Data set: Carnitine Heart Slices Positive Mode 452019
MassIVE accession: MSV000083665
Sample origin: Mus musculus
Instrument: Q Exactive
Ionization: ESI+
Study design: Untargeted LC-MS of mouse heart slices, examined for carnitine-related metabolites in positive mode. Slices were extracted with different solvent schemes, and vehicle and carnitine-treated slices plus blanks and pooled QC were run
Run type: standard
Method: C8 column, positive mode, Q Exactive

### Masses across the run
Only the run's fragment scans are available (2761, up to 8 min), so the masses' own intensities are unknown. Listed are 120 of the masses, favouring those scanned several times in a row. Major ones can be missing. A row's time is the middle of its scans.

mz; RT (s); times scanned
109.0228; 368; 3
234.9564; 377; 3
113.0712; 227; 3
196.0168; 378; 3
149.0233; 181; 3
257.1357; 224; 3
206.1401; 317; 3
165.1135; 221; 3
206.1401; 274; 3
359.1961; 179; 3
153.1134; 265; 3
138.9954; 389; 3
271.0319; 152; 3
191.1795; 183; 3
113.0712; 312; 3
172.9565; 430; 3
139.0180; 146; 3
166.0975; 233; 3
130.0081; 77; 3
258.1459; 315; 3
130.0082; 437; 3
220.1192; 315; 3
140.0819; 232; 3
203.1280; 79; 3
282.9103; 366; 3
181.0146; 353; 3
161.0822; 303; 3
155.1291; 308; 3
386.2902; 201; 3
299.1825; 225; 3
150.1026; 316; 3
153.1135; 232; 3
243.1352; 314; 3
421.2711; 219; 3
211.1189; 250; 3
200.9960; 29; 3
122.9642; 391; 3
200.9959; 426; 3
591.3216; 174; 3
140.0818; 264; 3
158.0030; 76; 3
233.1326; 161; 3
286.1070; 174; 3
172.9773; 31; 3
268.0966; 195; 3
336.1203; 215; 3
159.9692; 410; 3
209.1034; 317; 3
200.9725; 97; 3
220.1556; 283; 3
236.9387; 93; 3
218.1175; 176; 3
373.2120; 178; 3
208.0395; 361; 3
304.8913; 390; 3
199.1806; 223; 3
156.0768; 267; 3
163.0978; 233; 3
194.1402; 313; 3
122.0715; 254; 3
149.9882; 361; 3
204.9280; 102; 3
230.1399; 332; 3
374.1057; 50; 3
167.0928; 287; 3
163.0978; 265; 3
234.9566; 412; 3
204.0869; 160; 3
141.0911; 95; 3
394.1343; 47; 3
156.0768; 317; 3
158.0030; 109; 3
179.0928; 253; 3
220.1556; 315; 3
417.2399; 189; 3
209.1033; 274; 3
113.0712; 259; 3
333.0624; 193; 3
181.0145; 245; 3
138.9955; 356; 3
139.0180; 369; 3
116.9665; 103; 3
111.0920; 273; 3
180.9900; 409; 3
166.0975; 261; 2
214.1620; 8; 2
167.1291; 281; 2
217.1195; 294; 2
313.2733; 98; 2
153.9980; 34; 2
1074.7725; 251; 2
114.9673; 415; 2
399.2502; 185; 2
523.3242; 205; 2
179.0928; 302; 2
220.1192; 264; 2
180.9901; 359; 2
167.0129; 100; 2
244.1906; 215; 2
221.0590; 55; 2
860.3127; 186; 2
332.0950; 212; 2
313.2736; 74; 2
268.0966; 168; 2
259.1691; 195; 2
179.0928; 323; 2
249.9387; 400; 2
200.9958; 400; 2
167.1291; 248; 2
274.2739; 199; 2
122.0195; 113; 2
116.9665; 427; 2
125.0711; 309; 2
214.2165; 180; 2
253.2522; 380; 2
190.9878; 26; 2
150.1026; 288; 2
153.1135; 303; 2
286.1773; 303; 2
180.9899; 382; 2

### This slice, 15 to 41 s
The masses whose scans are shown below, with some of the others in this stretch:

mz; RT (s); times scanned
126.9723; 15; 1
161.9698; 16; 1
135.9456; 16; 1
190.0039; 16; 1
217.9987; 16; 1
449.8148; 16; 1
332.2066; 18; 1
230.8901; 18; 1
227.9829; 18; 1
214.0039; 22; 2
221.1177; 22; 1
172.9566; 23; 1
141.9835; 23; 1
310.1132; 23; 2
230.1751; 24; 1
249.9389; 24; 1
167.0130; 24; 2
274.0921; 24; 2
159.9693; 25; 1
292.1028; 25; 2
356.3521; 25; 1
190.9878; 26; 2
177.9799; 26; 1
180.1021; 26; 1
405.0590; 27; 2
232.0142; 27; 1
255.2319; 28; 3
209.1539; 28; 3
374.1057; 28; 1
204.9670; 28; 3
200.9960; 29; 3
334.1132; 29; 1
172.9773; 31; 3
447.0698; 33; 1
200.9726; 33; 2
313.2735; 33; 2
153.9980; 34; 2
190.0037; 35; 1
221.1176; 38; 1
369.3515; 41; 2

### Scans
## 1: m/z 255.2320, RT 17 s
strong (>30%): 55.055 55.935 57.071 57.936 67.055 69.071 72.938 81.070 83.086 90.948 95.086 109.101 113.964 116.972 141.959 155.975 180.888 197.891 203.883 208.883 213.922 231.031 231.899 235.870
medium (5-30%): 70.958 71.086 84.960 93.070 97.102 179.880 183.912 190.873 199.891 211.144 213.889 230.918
Low-mass fragments fit 109.101 C8H13+, 97.102 C7H13+, 95.086 C7H11+, 83.086 C6H11+, 81.070 C6H9+, 71.086 C5H11+. No formula scored well. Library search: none.

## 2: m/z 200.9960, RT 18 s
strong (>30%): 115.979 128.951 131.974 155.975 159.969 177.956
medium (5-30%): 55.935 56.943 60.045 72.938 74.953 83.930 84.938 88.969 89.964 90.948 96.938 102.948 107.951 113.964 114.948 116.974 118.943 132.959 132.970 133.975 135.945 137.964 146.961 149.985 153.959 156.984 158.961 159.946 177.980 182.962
Reads as inorganic or metal-containing ion. Confidence 0.80.

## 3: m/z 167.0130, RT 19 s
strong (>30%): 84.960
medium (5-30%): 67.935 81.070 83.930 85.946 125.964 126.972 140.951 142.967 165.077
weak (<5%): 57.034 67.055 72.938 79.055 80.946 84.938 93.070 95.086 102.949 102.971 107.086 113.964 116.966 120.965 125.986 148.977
Reads as inorganic or metal-containing ion. Confidence 0.80.

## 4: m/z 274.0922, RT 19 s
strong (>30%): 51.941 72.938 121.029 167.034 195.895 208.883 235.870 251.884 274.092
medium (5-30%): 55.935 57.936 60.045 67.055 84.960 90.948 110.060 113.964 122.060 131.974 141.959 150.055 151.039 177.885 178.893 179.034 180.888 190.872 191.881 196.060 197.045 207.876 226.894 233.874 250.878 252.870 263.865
Ion formula C11H16NO7+; adduct and structure open. Some main peaks are unassigned, so the spectrum may be mixed.

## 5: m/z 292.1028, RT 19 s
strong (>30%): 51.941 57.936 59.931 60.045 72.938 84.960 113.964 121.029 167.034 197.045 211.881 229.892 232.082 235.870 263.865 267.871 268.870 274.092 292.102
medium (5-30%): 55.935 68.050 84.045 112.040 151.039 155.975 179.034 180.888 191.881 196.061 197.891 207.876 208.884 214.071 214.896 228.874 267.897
Ion formula C11H18NO8+; adduct and structure open. Some main peaks are unassigned, so the spectrum may be mixed.

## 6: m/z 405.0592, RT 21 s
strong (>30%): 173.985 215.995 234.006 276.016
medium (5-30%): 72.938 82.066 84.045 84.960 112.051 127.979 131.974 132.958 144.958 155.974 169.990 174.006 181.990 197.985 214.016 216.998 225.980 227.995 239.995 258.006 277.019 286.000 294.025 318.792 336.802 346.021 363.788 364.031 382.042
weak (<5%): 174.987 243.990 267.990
Mass differences fit C5H7NO3 to 276.016. Low-mass fragments fit 112.051 C4H6N3O+, 84.045 C4H6NO+, 82.066 C5H8N+. No formula scored well. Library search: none.

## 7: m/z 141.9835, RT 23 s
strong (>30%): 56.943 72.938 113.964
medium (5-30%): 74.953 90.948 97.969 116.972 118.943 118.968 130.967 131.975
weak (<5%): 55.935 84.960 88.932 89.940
Reads as inorganic or metal-containing ion. Confidence 0.80.

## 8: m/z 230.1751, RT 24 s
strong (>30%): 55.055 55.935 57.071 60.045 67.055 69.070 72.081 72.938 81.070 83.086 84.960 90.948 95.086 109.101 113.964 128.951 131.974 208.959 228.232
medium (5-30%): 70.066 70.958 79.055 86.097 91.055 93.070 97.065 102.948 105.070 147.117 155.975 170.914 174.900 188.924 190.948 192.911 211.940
Ion formula probably C12H24NO3+. Confidence 0.84.
Annotated peaks: m/z 55.055 C4H7+ | m/z 57.071 C4H9+ | m/z 67.055 C5H7+ | m/z 69.070 C5H9+ | m/z 79.055 C6H7+ | m/z 81.070 C6H9+ | m/z 83.086 C6H11+ | m/z 91.055 C7H7+ | m/z 93.070 C7H9+ | m/z 95.086 C7H11+ | m/z 97.065 C6H9O+ | m/z 105.070 C8H9+ | m/z 109.101 C8H13+ | m/z 147.117 C11H15+

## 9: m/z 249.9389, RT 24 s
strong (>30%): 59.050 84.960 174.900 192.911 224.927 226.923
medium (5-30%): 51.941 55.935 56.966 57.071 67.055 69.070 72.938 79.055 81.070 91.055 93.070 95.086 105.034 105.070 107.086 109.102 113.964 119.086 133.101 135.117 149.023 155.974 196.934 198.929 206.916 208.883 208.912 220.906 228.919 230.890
Reads as inorganic or metal-containing ion. Confidence 0.80.

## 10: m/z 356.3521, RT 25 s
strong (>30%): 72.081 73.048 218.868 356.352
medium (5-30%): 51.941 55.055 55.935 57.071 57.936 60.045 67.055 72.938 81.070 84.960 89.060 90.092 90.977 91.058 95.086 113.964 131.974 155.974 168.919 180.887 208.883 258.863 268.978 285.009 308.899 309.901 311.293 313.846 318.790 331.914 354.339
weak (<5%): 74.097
Ion formula C22H46NO2+; adduct and structure open.

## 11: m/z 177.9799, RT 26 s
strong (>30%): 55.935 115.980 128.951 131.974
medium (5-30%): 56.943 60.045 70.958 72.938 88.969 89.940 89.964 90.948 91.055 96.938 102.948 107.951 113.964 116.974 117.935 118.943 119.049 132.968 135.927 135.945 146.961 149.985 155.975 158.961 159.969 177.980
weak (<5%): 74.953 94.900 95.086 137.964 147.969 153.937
Reads as inorganic or metal-containing ion. Confidence 0.80.

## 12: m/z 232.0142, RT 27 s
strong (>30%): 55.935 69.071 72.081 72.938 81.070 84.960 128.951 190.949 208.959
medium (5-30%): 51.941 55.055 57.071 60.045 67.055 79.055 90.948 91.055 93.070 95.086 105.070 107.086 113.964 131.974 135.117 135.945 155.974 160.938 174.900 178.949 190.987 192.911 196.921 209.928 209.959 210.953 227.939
No formula scored well. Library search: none.

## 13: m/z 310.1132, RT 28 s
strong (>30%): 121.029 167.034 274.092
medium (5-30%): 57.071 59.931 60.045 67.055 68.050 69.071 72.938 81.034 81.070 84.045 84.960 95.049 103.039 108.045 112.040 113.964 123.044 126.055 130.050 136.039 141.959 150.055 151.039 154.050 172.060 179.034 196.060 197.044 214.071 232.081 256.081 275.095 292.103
Likely N-acetylneuraminate, CC(=O)NC1C(O)CC(O)(C(=O)O)OC1C(O)C(O)CO or a close isomer (C11H19NO9, [M+H]+). Confidence 0.74. Class: Organooxygen compounds.
Candidates for C11H19NO9 [M+H]+, with the chance of each: N-acetylneuraminate, CC(=O)NC1C(O)CC(O)(C(=O)O)OC1C(O)C(O)CO (0.33) | Aceneuramic acid, CC(=O)NC(C(O)CC(=O)C(=O)O)C(O)C(O)C(O)CO (0.06) | not listed (0.61)
Annotated peaks: m/z 57.071 C4H9+ | m/z 60.045 C2H6NO+ | m/z 67.055 C5H7+ | m/z 68.050 C4H6N+ | m/z 69.071 C5H9+ | m/z 81.034 C5H5O+ | m/z 81.070 C6H9+ | m/z 84.045 C4H6NO+ | m/z 95.049 C6H7O+ | m/z 103.039 C4H7O3+ | m/z 108.045 C6H6NO+ | m/z 112.040 C5H6NO2+ | m/z 121.029 C7H5O2+ | m/z 123.044 C7H7O2+ | m/z 126.055 C6H8NO2+ | m/z 130.050 C5H8NO3+ | m/z 136.039 C7H6NO2+ | m/z 150.055 C8H8NO2+ | m/z 151.039 C8H7O3+ | m/z 154.050 C7H8NO3+ | m/z 167.034 C8H7O4+ | m/z 172.060 C7H10NO4+ | m/z 179.034 C9H7O4+ | m/z 196.060 C9H10NO4+ | m/z 197.044 C9H9O5+ | m/z 214.071 C9H12NO5+ | m/z 232.081 C9H14NO6+ (loss of C2H6O3) | m/z 256.081 C11H14NO6+ (loss of 3 H2O) | m/z 274.092 C11H16NO7+ (loss of 2 H2O) | m/z 292.103 C11H18NO8+ (loss of H2O)

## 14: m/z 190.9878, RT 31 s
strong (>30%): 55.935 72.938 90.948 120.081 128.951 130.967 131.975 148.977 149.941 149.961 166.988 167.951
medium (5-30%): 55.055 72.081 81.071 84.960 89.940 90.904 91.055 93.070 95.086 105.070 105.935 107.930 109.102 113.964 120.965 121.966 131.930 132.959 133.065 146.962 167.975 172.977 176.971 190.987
Reads as inorganic or metal-containing ion. Confidence 0.80.

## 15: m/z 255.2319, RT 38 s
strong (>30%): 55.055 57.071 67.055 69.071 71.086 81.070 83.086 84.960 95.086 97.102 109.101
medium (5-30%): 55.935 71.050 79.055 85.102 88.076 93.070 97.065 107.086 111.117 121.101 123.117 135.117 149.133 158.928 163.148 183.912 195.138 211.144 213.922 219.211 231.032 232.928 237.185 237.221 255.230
Mass differences fit H2O to 237.221, 2 H2O to 219.211. Low-mass fragments fit 123.117 C9H15+, 111.117 C8H15+, 109.101 C8H13+, 97.102 C7H13+, 97.065 C6H9O+, 95.086 C7H11+, 85.102 C6H13+, 83.086 C6H11+, 81.070 C6H9+, 71.050 C4H7O+. No formula scored well. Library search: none.

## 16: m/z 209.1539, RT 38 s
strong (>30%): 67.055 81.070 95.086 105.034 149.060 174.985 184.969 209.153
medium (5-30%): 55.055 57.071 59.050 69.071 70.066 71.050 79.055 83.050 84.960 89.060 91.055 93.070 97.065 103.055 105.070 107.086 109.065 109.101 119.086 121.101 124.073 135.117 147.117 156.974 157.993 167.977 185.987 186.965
Low-mass fragments fit 147.117 C11H15+, 135.117 C10H15+, 121.101 C9H13+, 119.086 C9H11+, 109.101 C8H13+, 109.065 C7H9O+, 107.086 C8H11+, 105.070 C8H9+, 97.065 C6H9O+, 95.086 C7H11+, 93.070 C7H9+, 91.055 C7H7+, 89.060 C4H9O2+, 83.050 C5H7O+, 81.070 C6H9+, 79.055 C6H7+, 71.050 C4H7O+. Possible markers: 91.055 (benzyl or tropylium). No formula scored well. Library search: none.

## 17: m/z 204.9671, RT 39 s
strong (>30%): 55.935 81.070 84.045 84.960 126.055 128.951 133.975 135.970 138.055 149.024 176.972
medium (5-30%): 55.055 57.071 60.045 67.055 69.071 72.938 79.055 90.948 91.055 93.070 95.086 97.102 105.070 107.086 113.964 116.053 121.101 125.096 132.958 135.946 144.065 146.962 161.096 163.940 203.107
Reads as iron adduct ion (FeC4H7NO5+). Confidence 0.94.

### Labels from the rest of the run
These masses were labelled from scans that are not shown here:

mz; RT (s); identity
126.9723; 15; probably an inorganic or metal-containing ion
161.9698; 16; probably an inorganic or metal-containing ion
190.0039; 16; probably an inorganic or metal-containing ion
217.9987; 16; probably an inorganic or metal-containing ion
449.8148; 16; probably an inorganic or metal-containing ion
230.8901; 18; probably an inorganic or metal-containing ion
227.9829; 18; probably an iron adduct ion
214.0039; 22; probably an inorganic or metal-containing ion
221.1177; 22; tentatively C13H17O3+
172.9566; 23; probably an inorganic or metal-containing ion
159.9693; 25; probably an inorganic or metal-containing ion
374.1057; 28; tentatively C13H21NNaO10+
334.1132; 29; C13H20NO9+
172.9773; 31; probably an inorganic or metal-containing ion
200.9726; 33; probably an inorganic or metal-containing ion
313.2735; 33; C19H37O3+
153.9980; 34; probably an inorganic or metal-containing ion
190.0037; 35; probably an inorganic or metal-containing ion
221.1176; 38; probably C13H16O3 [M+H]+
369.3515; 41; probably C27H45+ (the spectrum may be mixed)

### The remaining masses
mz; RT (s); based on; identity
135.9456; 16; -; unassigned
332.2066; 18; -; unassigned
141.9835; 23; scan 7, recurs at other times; probably an inorganic or metal-containing ion (perhaps background, or a peak's tail)
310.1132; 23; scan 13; likely N-acetylneuraminate or an isomer, C11H19NO9 [M+H]+
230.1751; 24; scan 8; tentatively C12H24NO3+
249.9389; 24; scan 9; probably an inorganic or metal-containing ion
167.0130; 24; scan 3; probably an inorganic or metal-containing ion
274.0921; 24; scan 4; probably C11H16NO7+ (the spectrum may be mixed)
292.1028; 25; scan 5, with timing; probably [M+H-H2O]+ of the molecule that gives 310.1132 (likely N-acetylneuraminate or an isomer)
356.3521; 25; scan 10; probably C22H46NO2+
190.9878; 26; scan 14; probably an inorganic or metal-containing ion
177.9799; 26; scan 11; probably an inorganic or metal-containing ion
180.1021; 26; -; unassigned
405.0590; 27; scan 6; unassigned
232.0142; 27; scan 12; unassigned
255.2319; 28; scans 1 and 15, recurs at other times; unassigned (perhaps background, or a peak's tail)
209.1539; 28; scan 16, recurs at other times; unassigned (perhaps background, or a peak's tail)
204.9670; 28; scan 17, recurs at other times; probably an iron adduct ion (perhaps background, or a peak's tail)
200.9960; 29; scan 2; probably an inorganic or metal-containing ion
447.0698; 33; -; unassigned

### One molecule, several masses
- At 23 s, 2 masses probably come from one molecule, likely N-acetylneuraminate or an isomer (C11H19NO9): 310.1132 [M+H]+ and 292.1028 [M+H-H2O]+.